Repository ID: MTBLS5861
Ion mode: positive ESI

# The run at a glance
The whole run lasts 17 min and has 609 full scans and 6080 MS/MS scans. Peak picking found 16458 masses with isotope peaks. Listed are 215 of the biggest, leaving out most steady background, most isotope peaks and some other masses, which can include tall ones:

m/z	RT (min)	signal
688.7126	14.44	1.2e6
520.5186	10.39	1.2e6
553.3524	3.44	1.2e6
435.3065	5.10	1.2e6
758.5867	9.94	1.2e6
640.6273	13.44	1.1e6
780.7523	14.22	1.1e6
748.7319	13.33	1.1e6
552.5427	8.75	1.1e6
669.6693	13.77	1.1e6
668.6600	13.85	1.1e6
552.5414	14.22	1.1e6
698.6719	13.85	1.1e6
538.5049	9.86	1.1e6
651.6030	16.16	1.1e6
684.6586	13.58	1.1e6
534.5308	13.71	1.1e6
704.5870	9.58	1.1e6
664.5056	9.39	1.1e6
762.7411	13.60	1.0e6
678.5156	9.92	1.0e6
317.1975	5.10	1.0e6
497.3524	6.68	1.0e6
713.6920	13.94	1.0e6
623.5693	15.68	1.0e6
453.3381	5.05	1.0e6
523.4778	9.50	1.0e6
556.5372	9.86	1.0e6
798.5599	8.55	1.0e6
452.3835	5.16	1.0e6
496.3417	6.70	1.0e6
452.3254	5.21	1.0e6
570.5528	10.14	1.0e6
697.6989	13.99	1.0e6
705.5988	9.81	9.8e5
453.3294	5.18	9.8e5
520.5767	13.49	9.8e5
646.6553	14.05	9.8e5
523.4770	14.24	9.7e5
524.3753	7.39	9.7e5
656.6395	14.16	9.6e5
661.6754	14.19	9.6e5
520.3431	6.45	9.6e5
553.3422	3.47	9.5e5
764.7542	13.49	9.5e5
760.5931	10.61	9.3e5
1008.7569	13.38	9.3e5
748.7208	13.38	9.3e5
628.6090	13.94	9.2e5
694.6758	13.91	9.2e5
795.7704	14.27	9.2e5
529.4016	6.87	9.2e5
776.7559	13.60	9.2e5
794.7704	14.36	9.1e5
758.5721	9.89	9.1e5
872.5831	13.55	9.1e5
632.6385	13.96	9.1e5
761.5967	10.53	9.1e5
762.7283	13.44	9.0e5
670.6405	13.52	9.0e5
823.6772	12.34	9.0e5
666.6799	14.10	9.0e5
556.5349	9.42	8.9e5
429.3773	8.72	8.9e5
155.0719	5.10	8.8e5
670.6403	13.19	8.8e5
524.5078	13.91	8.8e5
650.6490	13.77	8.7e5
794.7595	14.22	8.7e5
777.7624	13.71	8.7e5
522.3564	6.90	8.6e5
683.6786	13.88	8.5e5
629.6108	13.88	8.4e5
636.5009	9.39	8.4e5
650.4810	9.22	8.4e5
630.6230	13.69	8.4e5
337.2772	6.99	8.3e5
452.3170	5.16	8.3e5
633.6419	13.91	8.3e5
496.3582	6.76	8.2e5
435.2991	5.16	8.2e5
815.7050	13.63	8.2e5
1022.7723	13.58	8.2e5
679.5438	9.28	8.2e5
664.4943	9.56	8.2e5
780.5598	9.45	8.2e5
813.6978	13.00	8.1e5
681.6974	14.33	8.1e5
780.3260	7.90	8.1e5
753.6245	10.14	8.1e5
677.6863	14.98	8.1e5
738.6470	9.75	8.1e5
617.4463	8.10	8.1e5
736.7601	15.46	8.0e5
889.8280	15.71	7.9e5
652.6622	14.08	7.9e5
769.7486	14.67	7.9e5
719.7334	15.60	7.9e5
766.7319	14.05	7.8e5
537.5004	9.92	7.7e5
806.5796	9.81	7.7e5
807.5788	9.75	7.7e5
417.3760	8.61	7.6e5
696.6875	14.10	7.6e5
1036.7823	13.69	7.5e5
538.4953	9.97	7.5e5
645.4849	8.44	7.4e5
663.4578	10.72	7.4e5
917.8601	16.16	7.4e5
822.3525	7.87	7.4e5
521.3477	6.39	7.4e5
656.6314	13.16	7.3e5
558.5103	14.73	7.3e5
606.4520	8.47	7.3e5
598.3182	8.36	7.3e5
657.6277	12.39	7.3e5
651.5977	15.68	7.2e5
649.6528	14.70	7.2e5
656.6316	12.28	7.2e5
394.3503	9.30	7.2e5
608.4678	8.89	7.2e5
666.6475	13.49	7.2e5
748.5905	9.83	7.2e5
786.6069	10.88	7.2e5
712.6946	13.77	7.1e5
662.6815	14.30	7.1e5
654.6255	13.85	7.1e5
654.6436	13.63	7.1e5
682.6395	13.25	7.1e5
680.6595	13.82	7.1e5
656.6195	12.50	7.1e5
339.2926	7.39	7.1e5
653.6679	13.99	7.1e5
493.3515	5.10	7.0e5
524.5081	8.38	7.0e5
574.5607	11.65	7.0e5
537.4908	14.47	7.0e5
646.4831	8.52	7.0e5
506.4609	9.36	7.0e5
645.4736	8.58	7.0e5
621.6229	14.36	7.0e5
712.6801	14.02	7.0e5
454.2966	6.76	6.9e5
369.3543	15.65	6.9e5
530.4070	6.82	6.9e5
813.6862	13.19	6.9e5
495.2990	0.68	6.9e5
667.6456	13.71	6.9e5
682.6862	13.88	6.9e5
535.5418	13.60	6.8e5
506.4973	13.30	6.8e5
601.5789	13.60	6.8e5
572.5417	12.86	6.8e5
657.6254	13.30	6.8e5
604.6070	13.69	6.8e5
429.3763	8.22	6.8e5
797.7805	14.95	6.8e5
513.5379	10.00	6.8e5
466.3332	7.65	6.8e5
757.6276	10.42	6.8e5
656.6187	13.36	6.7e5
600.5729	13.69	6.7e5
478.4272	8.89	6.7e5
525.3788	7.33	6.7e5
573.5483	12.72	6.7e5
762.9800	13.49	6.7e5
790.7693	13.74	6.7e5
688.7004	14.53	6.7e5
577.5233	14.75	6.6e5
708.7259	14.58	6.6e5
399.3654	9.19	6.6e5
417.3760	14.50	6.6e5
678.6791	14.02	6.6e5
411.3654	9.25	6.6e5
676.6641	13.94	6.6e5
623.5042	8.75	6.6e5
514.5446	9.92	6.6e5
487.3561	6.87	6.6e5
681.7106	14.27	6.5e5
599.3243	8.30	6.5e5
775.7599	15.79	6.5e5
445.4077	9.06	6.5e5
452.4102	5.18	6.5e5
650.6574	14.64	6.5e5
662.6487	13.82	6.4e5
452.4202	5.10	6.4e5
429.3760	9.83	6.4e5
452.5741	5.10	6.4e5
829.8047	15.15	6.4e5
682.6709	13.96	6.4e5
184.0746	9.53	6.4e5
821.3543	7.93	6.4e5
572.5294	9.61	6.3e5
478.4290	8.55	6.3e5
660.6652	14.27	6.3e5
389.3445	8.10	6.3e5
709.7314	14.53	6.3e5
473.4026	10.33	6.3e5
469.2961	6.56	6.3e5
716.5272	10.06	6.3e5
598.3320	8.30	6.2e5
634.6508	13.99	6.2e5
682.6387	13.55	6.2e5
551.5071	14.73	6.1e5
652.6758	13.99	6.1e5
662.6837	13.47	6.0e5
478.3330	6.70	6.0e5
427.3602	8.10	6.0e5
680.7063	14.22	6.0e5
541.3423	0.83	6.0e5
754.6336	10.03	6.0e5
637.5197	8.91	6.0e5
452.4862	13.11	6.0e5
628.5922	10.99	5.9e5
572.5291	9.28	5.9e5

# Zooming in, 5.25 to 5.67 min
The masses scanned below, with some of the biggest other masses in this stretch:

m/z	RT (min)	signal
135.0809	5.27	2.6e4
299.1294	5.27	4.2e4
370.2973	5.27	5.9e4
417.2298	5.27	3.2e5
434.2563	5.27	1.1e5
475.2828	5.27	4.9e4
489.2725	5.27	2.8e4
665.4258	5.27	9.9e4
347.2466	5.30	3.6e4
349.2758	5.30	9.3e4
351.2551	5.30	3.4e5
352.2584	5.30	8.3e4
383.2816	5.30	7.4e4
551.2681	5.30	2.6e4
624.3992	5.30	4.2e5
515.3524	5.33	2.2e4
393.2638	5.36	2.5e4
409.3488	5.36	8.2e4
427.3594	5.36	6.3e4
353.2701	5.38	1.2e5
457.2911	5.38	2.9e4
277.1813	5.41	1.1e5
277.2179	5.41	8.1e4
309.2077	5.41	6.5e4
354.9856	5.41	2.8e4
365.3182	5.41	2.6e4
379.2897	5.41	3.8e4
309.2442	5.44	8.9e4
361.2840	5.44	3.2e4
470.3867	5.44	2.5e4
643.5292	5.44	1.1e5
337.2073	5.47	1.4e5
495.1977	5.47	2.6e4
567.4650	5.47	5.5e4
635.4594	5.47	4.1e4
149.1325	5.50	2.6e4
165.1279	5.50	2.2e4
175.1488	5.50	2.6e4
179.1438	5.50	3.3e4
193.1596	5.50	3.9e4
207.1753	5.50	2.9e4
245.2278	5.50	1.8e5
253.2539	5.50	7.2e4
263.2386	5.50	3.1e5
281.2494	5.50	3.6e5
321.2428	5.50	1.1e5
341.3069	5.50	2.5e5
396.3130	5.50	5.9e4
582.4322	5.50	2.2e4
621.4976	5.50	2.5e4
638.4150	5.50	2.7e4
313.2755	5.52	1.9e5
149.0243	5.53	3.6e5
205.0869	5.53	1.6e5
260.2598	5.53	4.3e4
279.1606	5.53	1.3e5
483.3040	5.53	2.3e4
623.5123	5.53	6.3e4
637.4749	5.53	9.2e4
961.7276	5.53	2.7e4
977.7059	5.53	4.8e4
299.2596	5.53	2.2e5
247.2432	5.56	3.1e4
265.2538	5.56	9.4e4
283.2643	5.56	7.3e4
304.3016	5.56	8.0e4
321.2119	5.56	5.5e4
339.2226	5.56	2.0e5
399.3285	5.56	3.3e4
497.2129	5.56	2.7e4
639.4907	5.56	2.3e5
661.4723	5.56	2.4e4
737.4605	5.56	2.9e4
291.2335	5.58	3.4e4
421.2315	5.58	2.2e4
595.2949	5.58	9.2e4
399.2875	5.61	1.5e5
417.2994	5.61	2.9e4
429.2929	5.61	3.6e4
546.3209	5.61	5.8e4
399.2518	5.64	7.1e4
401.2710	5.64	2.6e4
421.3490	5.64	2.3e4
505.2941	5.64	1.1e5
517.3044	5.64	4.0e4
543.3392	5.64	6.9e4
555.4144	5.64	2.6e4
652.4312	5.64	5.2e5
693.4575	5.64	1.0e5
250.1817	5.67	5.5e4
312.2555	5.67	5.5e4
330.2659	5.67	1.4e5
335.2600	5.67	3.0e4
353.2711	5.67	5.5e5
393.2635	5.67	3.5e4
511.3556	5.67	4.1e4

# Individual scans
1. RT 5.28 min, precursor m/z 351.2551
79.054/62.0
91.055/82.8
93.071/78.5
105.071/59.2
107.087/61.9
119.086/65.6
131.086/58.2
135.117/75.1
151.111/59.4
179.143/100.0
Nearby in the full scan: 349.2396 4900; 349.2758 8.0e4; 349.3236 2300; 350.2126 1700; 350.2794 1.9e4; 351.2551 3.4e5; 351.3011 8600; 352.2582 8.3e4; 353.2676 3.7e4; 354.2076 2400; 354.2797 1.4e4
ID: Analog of FA 18:3;O; mass difference +56.0262, +C3H4O. Ion C21H35O4+, neutral C21H34O4. The link is tentative.
Peaks: 179.143 C12H19O+ | 151.111 C10H15O+ | 135.117 C10H15+ | 131.086 C10H11+ | 119.086 C9H11+ | 107.087 C8H11+ | 105.071 C8H9+ | 93.071 C7H9+ | 91.055 C7H7+ | 79.054 C6H7+

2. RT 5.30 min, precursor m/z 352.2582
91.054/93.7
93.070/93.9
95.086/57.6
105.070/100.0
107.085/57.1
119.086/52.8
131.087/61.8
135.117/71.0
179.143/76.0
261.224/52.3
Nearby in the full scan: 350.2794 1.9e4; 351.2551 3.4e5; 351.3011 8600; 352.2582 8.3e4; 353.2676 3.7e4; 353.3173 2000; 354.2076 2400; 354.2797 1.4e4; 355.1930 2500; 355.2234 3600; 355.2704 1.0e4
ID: Composition C21H35O4+; not identified further. The selected precursor is its M+1 isotope peak.

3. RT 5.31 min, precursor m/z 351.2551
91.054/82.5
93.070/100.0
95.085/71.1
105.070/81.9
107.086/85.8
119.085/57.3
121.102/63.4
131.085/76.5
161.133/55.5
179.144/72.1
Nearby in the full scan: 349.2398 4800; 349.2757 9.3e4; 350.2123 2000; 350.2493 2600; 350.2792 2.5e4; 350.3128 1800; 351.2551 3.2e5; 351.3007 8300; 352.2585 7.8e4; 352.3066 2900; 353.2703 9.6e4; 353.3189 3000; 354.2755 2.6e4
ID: Tentatively the lipid MG 18:4 (C21H34O4, [M+H]+).
Peaks: 179.144 C12H19O+ | 161.133 C12H17+ | 131.085 C10H11+ | 121.102 C9H13+ | 119.085 C9H11+ | 107.086 C8H11+ | 105.070 C8H9+ | 95.085 C7H11+ | 93.070 C7H9+ | 91.054 C7H7+

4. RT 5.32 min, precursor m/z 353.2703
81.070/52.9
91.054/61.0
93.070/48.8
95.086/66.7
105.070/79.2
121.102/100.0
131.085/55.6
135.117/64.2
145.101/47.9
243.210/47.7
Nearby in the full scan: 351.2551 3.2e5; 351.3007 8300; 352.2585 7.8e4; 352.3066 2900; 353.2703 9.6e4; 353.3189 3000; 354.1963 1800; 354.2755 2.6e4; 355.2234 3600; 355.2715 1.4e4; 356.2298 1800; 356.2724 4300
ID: Likely the lipid MG 18:3 (C21H36O4, [M+H]+).
Peaks: 243.210 C18H27+ | 145.101 C11H13+ | 135.117 C10H15+ | 131.085 C10H11+ | 121.102 C9H13+ | 105.070 C8H9+ | 95.086 C7H11+ | 93.070 C7H9+ | 91.054 C7H7+ | 81.070 C6H9+

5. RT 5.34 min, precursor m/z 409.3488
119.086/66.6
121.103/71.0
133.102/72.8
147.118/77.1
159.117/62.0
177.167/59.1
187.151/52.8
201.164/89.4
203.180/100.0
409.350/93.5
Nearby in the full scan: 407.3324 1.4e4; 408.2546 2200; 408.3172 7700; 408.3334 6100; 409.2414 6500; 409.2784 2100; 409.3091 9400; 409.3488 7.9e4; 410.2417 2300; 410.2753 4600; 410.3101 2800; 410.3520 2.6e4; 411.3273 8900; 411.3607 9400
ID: Composition C29H45O+; not identified further.
Peaks: 409.350 C29H45O+ precursor | 203.180 C15H23+ | 201.164 C15H21+ | 159.117 C12H15+ | 147.118 C11H15+ | 133.102 C10H13+ | 121.103 C9H13+ | 119.086 C9H11+

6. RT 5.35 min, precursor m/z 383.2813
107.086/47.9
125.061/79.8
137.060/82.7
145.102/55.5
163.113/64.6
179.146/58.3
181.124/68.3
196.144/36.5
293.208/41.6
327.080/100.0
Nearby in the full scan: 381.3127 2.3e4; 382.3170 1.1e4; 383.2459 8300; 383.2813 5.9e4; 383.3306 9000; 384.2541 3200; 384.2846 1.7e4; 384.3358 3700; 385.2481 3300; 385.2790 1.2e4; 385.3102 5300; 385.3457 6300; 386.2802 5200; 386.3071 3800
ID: Ion formula probably C22H39O5+.
Peaks: 181.124 C11H17O2+ | 163.113 C11H15O+ | 145.102 C11H13+ | 137.060 C8H9O2+ | 125.061 C7H9O2+ | 107.086 C8H11+
Possible structures for C22H38O5 [M+H]+ (probability): misoprostol, CCCCC(C)(O)CC=CC1C(O)CC(=O)C1CCCCCCC(=O)OC, p=0.07 | CC(=O)OCC1CC(O)C2(C)C(CO)=CCCC2C1(C)CCC(C)CCO, p=0.04 | something else, p=0.89

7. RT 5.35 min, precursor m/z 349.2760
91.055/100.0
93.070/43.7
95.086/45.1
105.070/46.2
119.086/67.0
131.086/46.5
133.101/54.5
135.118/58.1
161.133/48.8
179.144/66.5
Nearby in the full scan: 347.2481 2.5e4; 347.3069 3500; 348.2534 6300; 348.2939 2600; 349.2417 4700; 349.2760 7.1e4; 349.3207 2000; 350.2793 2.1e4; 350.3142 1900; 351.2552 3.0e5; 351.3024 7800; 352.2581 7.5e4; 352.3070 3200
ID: Composition C22H37O3+; not identified further.
Peaks: 179.144 C12H19O+ | 161.133 C12H17+ | 133.101 C10H13+ | 131.086 C10H11+ | 119.086 C9H11+ | 105.070 C8H9+ | 95.086 C7H11+ | 93.070 C7H9+ | 91.055 C7H7+

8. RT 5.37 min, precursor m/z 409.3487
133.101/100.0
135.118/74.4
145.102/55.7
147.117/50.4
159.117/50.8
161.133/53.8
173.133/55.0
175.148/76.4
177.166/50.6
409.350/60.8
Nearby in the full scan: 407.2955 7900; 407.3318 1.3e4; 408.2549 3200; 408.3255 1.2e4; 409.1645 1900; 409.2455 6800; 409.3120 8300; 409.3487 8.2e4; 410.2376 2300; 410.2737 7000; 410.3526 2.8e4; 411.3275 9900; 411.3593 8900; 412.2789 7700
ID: Composition C29H45O+; not identified further.
Peaks: 409.350 C29H45O+ precursor | 175.148 C13H19+ | 173.133 C13H17+ | 161.133 C12H17+ | 159.117 C12H15+ | 147.117 C11H15+ | 145.102 C11H13+ | 135.118 C10H15+ | 133.101 C10H13+

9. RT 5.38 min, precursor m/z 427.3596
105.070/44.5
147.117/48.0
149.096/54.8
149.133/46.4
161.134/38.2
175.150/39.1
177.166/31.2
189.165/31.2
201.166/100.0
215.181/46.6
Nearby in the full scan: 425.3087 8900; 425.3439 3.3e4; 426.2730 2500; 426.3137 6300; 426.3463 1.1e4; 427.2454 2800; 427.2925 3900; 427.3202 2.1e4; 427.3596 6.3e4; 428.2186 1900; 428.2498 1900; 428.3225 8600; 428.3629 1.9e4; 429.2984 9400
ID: Composition C29H47O2+; not identified further.
Peaks: 215.181 C16H23+ | 189.165 C14H21+ | 175.150 C13H19+ | 149.133 C11H17+ | 149.096 C10H13O+ | 147.117 C11H15+ | 105.070 C8H9+

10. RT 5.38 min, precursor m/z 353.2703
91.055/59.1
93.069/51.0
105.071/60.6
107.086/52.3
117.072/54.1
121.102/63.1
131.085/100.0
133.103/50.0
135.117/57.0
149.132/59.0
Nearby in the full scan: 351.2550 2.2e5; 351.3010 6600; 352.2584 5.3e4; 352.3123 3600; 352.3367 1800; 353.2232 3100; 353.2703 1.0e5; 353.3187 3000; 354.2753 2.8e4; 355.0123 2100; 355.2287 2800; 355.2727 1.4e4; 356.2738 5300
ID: Ion C21H37O4+, likely [M+H]+ of C21H36O4; structure open.
Peaks: 149.132 C11H17+ | 135.117 C10H15+ | 133.103 C10H13+ | 131.085 C10H11+ | 121.102 C9H13+ | 107.086 C8H11+ | 105.071 C8H9+ | 93.069 C7H9+ | 91.055 C7H7+

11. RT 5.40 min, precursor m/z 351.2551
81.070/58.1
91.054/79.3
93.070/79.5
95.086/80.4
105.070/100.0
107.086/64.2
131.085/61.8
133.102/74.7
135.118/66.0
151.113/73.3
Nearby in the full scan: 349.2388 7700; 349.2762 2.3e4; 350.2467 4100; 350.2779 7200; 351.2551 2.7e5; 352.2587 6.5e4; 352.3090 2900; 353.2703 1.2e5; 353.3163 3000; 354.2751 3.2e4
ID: Ion C21H35O4+, likely [M+H]+ of C21H34O4; structure open.
Peaks: 151.113 C10H15O+ | 135.118 C10H15+ | 133.102 C10H13+ | 131.085 C10H11+ | 107.086 C8H11+ | 105.070 C8H9+ | 95.086 C7H11+ | 93.070 C7H9+ | 91.054 C7H7+ | 81.070 C6H9+

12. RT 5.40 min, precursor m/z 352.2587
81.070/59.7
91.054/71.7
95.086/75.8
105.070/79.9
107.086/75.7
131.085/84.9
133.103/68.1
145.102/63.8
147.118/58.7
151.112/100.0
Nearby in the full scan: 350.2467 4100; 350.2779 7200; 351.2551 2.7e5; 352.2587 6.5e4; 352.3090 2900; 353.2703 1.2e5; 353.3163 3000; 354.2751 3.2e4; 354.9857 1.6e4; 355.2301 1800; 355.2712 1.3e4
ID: Tentatively the lipid MG 18:4 (C21H34O4, [M+H]+). The selected precursor is its M+1 isotope peak.

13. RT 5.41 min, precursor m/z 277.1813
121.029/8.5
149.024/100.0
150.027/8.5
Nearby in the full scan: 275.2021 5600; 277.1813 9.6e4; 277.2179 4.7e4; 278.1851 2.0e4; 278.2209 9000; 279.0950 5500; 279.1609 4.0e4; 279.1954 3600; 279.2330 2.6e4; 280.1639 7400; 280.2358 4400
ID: Composition C17H25O3+; not identified further.
Peaks: 149.024 C8H5O3+ | 121.029 C7H5O2+
Possible structures for C17H24O3 [M+H]+ (probability): cyclandelate, CC1CC(OC(=O)C(O)c2ccccc2)CC(C)(C)C1, p=0.10 | something else, p=0.90

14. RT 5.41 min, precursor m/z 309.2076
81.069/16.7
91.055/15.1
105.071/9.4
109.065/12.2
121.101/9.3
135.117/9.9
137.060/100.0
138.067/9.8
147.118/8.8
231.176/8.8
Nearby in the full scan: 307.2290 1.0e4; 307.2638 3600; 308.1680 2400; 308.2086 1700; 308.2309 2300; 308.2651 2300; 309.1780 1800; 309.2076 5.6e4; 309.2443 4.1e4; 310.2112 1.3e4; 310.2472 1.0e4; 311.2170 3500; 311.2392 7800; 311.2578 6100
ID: Ion C18H29O4+, likely [M+H]+ of C18H28O4; structure open.
Peaks: 231.176 C16H23O+ (C2H6O3 lost) | 147.118 C11H15+ | 137.060 C8H9O2+ | 135.117 C10H15+ | 121.101 C9H13+ | 109.065 C7H9O+ | 91.055 C7H7+ | 81.069 C6H9+

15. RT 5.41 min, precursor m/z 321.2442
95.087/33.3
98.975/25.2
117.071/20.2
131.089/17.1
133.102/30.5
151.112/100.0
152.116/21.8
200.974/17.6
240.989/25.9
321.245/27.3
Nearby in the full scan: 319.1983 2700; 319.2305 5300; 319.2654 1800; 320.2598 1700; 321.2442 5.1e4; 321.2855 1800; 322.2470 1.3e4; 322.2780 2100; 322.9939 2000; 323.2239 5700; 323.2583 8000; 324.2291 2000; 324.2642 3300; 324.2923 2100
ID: Composition C20H33O3+; not identified further.
Peaks: 321.245 C20H33O3+ precursor | 151.112 C10H15O+ | 133.102 C10H13+ | 117.071 C9H9+ | 95.087 C7H11+

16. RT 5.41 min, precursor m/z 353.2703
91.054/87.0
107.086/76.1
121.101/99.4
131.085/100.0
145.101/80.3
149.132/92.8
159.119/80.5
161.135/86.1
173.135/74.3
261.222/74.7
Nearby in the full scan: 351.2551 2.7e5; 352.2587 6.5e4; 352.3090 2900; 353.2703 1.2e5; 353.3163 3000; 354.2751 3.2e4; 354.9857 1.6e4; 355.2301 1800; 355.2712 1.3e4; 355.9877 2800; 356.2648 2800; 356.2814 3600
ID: Ion C21H37O4+, likely [M+H]+ of C21H36O4; structure open.
Peaks: 261.222 C18H29O+ (C3H8O3 lost) | 149.132 C11H17+ | 145.101 C11H13+ | 131.085 C10H11+ | 121.101 C9H13+ | 107.086 C8H11+ | 91.054 C7H7+

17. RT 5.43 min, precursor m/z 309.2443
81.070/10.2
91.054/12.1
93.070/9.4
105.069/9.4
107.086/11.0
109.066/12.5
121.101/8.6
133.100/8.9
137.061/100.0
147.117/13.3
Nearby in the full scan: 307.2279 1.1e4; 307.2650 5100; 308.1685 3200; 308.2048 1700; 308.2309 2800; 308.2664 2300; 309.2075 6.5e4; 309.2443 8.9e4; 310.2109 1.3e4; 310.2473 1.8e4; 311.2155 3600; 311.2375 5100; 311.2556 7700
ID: Ion formula probably C19H33O3+. This spectrum alone may not be enough to confirm it.
Peaks: 147.117 C11H15+ | 137.061 C8H9O2+ | 121.101 C9H13+ | 109.066 C7H9O+ | 107.086 C8H11+ | 93.070 C7H9+ | 91.054 C7H7+ | 81.070 C6H9+

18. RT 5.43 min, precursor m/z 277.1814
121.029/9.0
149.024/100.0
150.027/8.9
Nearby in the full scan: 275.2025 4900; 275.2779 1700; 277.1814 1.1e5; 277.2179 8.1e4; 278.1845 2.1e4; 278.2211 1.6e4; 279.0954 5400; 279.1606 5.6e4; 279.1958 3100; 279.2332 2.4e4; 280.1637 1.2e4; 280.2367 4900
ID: Composition C17H25O3+; not identified further.
Peaks: 149.024 C8H5O3+ | 121.029 C7H5O2+
Possible structures for C17H24O3 [M+H]+ (probability): cyclandelate, CC1CC(OC(=O)C(O)c2ccccc2)CC(C)(C)C1, p=0.10 | something else, p=0.90

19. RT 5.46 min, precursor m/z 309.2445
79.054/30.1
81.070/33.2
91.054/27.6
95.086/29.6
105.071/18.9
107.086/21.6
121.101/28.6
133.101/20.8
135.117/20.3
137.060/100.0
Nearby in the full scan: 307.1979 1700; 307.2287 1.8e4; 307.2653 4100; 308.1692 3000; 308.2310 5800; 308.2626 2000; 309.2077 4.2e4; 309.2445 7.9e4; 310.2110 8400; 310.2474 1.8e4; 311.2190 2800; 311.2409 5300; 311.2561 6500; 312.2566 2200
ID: Composition C19H33O3+; not identified further.
Peaks: 137.060 C8H9O2+ | 135.117 C10H15+ | 133.101 C10H13+ | 121.101 C9H13+ | 107.086 C8H11+ | 105.071 C8H9+ | 95.086 C7H11+ | 91.054 C7H7+ | 81.070 C6H9+ | 79.054 C6H7+

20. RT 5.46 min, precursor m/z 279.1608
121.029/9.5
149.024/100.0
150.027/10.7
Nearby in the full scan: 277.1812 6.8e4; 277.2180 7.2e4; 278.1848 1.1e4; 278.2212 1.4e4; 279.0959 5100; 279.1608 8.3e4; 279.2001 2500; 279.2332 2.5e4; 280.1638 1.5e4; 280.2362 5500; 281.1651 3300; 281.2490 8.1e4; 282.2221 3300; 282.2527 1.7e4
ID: Ion C16H23O4+, likely [M+H]+ of C16H22O4; structure open. Class: Benzene and substituted derivatives.
Peaks: 149.024 C8H5O3+ | 121.029 C7H5O2+
Possible structures for C16H22O4 [M+H]+ (probability): Octyl hydrogen phthalate, CCCCCCCCOC(=O)c1ccccc1C(=O)O, p=0.44 | Dibutyl phthalate, CCCCOC(=O)c1ccccc1C(=O)OCCCC, p=0.08 | Butyl isobutyl phthalate, CCCCOC(=O)c1ccccc1C(=O)OCC(C)C, p=0.04 | something else, p=0.44

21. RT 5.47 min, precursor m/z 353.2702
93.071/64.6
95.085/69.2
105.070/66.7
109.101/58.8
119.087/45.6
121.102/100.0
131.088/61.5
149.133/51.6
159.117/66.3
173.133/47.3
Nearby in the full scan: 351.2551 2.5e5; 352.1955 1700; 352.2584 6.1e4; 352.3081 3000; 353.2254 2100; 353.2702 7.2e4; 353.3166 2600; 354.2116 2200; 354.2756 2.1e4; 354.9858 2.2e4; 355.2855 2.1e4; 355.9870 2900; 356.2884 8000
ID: Tentative: MG 18:3 (C21H36O4, [M+H]+). Compound class: monoacylglycerol.
Peaks: 173.133 C13H17+ | 159.117 C12H15+ | 149.133 C11H17+ | 121.102 C9H13+ | 119.087 C9H11+ | 109.101 C8H13+ | 105.070 C8H9+ | 95.085 C7H11+ | 93.071 C7H9+

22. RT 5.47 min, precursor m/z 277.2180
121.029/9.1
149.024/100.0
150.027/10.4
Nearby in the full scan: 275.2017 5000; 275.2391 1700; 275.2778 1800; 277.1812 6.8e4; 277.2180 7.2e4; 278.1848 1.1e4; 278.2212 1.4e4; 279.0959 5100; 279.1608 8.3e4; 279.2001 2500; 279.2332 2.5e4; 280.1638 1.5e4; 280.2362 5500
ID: Composition C18H29O2+; not identified further. Possibly formed in the source. Much of the strong signal is not assigned to this ion. The spectrum may be mixed.

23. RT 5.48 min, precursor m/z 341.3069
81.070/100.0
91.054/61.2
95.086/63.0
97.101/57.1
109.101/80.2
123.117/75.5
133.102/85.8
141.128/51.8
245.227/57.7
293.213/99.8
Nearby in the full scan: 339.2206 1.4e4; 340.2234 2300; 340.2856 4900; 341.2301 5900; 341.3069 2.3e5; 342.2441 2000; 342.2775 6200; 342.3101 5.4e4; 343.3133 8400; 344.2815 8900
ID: Ion C21H41O3+, likely [M+H]+ of C21H40O3; structure open. Class: Fatty Acyls.
Peaks: 245.227 C18H29+ | 141.128 C9H17O+ | 133.102 C10H13+ | 123.117 C9H15+ | 109.101 C8H13+ | 97.101 C7H13+ | 95.086 C7H11+ | 91.054 C7H7+ | 81.070 C6H9+

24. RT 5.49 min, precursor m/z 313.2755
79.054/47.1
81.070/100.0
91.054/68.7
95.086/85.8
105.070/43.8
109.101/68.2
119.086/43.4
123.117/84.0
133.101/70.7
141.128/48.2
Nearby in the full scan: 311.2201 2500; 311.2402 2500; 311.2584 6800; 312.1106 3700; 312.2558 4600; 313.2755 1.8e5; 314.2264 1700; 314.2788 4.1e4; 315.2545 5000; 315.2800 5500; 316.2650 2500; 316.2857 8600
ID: Ion C19H37O3+, likely [M+H]+ of C19H36O3; structure open. Class: Fatty Acyls.
Peaks: 141.128 C9H17O+ | 133.101 C10H13+ | 123.117 C9H15+ | 119.086 C9H11+ | 109.101 C8H13+ | 105.070 C8H9+ | 95.086 C7H11+ | 91.054 C7H7+ | 81.070 C6H9+ | 79.054 C6H7+

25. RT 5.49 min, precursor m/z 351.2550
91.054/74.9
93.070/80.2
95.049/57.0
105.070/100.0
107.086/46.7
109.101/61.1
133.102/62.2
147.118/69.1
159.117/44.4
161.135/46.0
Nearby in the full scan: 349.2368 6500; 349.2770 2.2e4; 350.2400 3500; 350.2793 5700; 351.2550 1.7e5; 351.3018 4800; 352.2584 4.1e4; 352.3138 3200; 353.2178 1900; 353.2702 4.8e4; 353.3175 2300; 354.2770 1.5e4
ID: Composition C21H35O4+; not identified further.
Peaks: 159.117 C12H15+ | 147.118 C11H15+ | 133.102 C10H13+ | 109.101 C8H13+ | 107.086 C8H11+ | 105.070 C8H9+ | 95.049 C6H7O+ | 93.070 C7H9+ | 91.054 C7H7+

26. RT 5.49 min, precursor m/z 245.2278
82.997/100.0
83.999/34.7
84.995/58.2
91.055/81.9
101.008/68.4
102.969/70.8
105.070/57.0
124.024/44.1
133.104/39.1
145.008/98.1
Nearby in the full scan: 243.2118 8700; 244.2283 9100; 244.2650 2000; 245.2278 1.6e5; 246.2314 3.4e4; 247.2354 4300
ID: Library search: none. No formula scored well. Small ions: 105.070 C8H9+, 91.055 C7H7+.

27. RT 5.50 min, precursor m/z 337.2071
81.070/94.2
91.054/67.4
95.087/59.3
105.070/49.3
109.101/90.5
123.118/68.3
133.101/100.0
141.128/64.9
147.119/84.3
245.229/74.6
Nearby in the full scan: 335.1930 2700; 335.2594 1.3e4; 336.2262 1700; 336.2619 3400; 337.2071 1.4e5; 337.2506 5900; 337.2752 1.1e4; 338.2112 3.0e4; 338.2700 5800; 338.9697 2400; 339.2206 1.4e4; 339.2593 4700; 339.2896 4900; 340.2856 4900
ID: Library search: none. No formula scored well. Small ions: 133.101 C10H13+, 123.118 C9H15+, 105.070 C8H9+, 95.087 C7H11+, 91.054 C7H7+, 81.070 C6H9+.

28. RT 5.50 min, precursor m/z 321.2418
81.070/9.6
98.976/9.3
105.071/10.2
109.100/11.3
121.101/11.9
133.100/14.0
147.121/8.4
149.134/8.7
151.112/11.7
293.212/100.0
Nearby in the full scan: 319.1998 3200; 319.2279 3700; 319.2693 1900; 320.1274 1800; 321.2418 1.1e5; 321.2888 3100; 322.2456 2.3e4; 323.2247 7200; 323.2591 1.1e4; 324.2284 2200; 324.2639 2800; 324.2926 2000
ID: Composition C18H34NaO3+; not identified further. Another ion of the same compound would help confirm this. Much of the strong signal is not assigned to this ion.

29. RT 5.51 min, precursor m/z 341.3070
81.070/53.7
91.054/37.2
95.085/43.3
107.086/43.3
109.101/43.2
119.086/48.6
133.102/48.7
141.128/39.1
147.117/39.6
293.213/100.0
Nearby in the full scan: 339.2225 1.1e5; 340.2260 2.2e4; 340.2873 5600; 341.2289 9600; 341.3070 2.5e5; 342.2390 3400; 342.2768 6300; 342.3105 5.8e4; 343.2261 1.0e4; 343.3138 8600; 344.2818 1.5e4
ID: Ion C21H41O3+, likely [M+H]+ of C21H40O3; structure open. Class: Fatty Acyls.
Peaks: 147.117 C11H15+ | 141.128 C9H17O+ | 133.102 C10H13+ | 119.086 C9H11+ | 109.101 C8H13+ | 107.086 C8H11+ | 95.085 C7H11+ | 91.054 C7H7+ | 81.070 C6H9+

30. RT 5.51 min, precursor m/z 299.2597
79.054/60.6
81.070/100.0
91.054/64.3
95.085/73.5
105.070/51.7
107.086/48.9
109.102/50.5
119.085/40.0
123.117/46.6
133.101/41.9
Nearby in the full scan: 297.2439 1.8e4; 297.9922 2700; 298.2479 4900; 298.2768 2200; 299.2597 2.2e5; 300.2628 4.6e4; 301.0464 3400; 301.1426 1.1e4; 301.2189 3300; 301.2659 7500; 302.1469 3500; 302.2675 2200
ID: Composition C18H35O3+; not identified further.
Peaks: 133.101 C10H13+ | 123.117 C9H15+ | 119.085 C9H11+ | 109.102 C8H13+ | 107.086 C8H11+ | 105.070 C8H9+ | 95.085 C7H11+ | 91.054 C7H7+ | 81.070 C6H9+ | 79.054 C6H7+

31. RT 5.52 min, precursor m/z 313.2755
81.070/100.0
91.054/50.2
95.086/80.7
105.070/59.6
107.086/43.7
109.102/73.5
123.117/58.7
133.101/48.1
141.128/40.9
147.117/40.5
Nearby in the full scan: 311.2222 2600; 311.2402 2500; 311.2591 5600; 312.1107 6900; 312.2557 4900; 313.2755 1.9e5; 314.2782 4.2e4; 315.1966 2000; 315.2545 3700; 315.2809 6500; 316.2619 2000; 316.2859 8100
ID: Ion C19H37O3+, likely [M+H]+ of C19H36O3; structure open.
Peaks: 147.117 C11H15+ | 141.128 C9H17O+ | 133.101 C10H13+ | 123.117 C9H15+ | 109.102 C8H13+ | 107.086 C8H11+ | 105.070 C8H9+ | 95.086 C7H11+ | 91.054 C7H7+ | 81.070 C6H9+
Possible structures for C19H36O3 [M+H]+ (probability): Methyl 10-oxooctadecanoate, CCCCCCCCC(=O)CCCCCCCCC(=O)OC, p=0.43 | something else, p=0.57

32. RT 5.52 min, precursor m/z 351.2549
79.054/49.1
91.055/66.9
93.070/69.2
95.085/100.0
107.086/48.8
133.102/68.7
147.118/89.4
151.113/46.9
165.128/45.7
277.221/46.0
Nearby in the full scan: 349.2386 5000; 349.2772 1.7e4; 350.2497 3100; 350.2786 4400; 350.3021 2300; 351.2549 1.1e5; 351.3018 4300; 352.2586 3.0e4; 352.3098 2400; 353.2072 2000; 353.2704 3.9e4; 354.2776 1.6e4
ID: Ion C21H35O4+, likely [M+H]+ of C21H34O4; structure open.
Peaks: 165.128 C11H17O+ | 151.113 C10H15O+ | 147.118 C11H15+ | 133.102 C10H13+ | 107.086 C8H11+ | 95.085 C7H11+ | 93.070 C7H9+ | 91.055 C7H7+ | 79.054 C6H7+

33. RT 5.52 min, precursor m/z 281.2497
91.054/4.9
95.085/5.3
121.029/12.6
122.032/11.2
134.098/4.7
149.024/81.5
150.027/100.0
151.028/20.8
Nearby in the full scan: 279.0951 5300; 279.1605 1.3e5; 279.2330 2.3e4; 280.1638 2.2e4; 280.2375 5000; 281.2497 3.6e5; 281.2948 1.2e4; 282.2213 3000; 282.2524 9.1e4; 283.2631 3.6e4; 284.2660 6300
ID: Composition C18H33O2+; not identified further. Another ion of the same compound would help confirm this. Much of the strong signal is not assigned to this ion.

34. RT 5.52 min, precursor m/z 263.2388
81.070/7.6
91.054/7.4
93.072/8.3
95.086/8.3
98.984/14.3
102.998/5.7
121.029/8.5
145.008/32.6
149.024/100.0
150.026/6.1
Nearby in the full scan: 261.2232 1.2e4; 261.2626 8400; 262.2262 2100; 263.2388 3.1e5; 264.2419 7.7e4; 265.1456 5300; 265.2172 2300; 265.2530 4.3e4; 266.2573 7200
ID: Ion formula probably C18H31O+. This spectrum alone may not be enough to confirm it. Much of the strong signal is not assigned to this ion.

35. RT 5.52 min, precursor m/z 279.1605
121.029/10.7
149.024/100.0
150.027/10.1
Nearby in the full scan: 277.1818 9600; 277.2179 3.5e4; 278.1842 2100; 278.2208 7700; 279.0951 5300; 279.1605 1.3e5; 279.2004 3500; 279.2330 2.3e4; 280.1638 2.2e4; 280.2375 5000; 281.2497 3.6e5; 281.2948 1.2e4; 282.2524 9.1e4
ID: [M+H]+ of C16H22O4; a weak lead is Dibutyl phthalate, CCCCOC(=O)c1ccccc1C(=O)OCCCC or something close to it. Class: Benzene and substituted derivatives.
Peaks: 149.024 C8H5O3+ | 121.029 C7H5O2+

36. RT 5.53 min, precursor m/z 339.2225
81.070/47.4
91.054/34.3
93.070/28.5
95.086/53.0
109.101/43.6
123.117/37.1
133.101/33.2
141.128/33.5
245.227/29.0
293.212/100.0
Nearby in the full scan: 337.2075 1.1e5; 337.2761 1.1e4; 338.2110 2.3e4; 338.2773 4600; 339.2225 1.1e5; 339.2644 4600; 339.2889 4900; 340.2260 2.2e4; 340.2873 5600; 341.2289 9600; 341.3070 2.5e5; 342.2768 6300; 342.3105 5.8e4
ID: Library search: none. No formula scored well. Small ions: 141.128 C9H17O+, 133.101 C10H13+, 123.117 C9H15+, 109.101 C8H13+, 95.086 C7H11+, 93.070 C7H9+, 91.054 C7H7+, 81.070 C6H9+.

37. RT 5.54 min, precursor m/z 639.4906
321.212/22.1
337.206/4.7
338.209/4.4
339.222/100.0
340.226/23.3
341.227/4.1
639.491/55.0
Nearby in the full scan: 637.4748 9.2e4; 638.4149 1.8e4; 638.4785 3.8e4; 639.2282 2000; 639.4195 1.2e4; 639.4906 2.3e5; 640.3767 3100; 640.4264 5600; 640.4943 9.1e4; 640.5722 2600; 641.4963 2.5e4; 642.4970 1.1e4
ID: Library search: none. Ranked ion formulas (unconfirmed): C36H68N2O5P+ 0.17.

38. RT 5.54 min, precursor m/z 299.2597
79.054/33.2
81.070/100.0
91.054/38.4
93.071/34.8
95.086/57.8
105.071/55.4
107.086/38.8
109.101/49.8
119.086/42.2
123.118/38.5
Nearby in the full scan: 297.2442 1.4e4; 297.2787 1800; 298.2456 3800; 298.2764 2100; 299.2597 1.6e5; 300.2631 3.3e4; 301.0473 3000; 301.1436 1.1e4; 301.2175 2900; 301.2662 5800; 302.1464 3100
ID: Composition C18H35O3+; not identified further.
Peaks: 123.118 C9H15+ | 119.086 C9H11+ | 109.101 C8H13+ | 107.086 C8H11+ | 105.071 C8H9+ | 95.086 C7H11+ | 93.071 C7H9+ | 91.054 C7H7+ | 81.070 C6H9+ | 79.054 C6H7+

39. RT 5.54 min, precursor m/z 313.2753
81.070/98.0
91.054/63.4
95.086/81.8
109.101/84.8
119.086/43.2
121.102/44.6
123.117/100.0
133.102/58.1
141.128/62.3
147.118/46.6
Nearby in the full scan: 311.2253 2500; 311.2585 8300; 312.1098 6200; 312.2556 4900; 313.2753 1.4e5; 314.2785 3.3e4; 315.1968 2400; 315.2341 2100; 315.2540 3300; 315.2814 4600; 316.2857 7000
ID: Ion formula probably C19H37O3+.
Peaks: 147.118 C11H15+ | 141.128 C9H17O+ | 133.102 C10H13+ | 123.117 C9H15+ | 121.102 C9H13+ | 119.086 C9H11+ | 109.101 C8H13+ | 95.086 C7H11+ | 91.054 C7H7+ | 81.070 C6H9+

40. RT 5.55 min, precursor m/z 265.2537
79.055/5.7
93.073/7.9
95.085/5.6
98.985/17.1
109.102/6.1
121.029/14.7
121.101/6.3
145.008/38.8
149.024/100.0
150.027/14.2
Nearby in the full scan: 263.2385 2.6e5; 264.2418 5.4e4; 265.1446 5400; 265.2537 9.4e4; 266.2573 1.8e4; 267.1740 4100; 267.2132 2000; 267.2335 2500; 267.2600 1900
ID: Ion formula probably C18H33O+. This spectrum alone may not be enough to confirm it. Much of the strong signal is not assigned to this ion.

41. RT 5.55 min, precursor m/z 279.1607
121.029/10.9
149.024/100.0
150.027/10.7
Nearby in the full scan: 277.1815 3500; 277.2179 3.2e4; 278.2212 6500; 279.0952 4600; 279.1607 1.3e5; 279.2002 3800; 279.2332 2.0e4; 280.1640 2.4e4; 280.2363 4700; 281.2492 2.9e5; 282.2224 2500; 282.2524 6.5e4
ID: Ion C16H23O4+, likely [M+H]+ of C16H22O4; structure open. Class: Benzene and substituted derivatives.
Peaks: 149.024 C8H5O3+ | 121.029 C7H5O2+
Possible structures for C16H22O4 [M+H]+ (probability): Octyl hydrogen phthalate, CCCCCCCCOC(=O)c1ccccc1C(=O)O, p=0.44 | Dibutyl phthalate, CCCCOC(=O)c1ccccc1C(=O)OCCCC, p=0.08 | Butyl isobutyl phthalate, CCCCOC(=O)c1ccccc1C(=O)OCC(C)C, p=0.04 | something else, p=0.44

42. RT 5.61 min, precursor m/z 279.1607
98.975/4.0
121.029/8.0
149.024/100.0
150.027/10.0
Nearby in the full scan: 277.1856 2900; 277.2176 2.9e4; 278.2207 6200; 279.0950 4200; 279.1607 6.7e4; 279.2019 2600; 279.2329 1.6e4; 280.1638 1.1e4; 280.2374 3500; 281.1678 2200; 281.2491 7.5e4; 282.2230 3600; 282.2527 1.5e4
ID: Ion C16H23O4+, likely [M+H]+ of C16H22O4; structure open. Class: Benzene and substituted derivatives.
Peaks: 149.024 C8H5O3+ | 121.029 C7H5O2+
Possible structures for C16H22O4 [M+H]+ (probability): Octyl hydrogen phthalate, CCCCCCCCOC(=O)c1ccccc1C(=O)O, p=0.44 | Dibutyl phthalate, CCCCOC(=O)c1ccccc1C(=O)OCCCC, p=0.08 | Butyl isobutyl phthalate, CCCCOC(=O)c1ccccc1C(=O)OCC(C)C, p=0.04 | something else, p=0.44

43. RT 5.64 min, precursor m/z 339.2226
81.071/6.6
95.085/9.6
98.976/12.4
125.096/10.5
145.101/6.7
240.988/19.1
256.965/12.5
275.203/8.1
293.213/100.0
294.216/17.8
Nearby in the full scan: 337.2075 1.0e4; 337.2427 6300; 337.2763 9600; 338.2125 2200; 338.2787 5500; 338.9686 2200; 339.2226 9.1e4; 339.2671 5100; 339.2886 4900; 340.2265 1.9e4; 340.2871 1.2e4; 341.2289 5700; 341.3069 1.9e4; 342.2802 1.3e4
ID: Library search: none. No formula scored well. Small ions: 95.085 C7H11+, 81.071 C6H9+.

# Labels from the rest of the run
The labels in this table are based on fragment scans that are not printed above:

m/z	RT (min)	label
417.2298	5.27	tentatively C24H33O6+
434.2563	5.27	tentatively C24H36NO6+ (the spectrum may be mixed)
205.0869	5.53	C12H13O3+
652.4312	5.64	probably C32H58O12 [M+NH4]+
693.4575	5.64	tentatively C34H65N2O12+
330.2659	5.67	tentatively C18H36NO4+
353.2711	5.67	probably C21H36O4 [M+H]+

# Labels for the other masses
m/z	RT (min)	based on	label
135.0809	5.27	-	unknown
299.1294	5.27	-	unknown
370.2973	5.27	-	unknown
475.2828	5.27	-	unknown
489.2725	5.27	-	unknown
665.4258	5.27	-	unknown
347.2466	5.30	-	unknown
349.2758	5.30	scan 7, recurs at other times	C22H37O3+ (perhaps background, or a peak's tail)
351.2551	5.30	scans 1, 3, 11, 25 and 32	tentatively MG 18:4, C21H34O4 [M+H]+
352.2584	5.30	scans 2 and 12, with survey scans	probably an isotope peak of 351.2551
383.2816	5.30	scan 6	tentatively C22H39O5+
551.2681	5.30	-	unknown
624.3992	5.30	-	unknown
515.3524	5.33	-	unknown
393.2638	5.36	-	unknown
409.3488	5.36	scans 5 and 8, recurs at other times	C29H45O+ (perhaps background, or a peak's tail)
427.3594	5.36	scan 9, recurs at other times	C29H47O2+ (perhaps background, or a peak's tail)
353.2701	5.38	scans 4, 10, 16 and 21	likely MG 18:3, C21H36O4 [M+H]+
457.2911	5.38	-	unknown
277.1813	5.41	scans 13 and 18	C17H25O3+
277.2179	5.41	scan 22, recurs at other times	probably C18H29O2+ (the spectrum may be mixed) (perhaps background, or a peak's tail)
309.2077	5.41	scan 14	probably C18H28O4 [M+H]+
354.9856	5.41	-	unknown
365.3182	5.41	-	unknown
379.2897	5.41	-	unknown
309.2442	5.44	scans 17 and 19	tentatively C19H33O3+
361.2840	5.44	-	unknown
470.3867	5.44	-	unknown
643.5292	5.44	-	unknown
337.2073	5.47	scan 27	unknown
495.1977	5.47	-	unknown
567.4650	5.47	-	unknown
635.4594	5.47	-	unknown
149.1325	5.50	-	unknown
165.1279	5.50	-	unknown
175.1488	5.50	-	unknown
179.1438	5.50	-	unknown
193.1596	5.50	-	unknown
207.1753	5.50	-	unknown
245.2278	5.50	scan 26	unknown
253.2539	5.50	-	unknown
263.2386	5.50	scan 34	tentatively C18H31O+ (the spectrum may be mixed)
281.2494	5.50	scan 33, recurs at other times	probably C18H33O2+ (the spectrum may be mixed) (perhaps background, or a peak's tail)
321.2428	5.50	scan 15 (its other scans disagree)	C20H33O3+
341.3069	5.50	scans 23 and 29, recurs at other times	probably C21H40O3 [M+H]+ (perhaps background, or a peak's tail)
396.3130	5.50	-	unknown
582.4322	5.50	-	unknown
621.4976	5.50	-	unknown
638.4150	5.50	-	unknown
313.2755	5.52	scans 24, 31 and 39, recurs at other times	probably C19H36O3 [M+H]+ (perhaps background, or a peak's tail)
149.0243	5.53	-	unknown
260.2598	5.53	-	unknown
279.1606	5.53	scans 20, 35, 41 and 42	tentatively Dibutyl phthalate or an isomer, C16H22O4 [M+H]+, usually a lab contaminant
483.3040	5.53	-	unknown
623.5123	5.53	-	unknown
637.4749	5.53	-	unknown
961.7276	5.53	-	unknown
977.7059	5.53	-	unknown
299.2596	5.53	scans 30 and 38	C18H35O3+
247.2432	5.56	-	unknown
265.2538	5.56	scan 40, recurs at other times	tentatively C18H33O+ (the spectrum may be mixed) (perhaps background, or a peak's tail)
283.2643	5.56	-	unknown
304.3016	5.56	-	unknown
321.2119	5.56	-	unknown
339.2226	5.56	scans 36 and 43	unknown
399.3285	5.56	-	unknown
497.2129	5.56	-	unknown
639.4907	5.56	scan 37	unknown
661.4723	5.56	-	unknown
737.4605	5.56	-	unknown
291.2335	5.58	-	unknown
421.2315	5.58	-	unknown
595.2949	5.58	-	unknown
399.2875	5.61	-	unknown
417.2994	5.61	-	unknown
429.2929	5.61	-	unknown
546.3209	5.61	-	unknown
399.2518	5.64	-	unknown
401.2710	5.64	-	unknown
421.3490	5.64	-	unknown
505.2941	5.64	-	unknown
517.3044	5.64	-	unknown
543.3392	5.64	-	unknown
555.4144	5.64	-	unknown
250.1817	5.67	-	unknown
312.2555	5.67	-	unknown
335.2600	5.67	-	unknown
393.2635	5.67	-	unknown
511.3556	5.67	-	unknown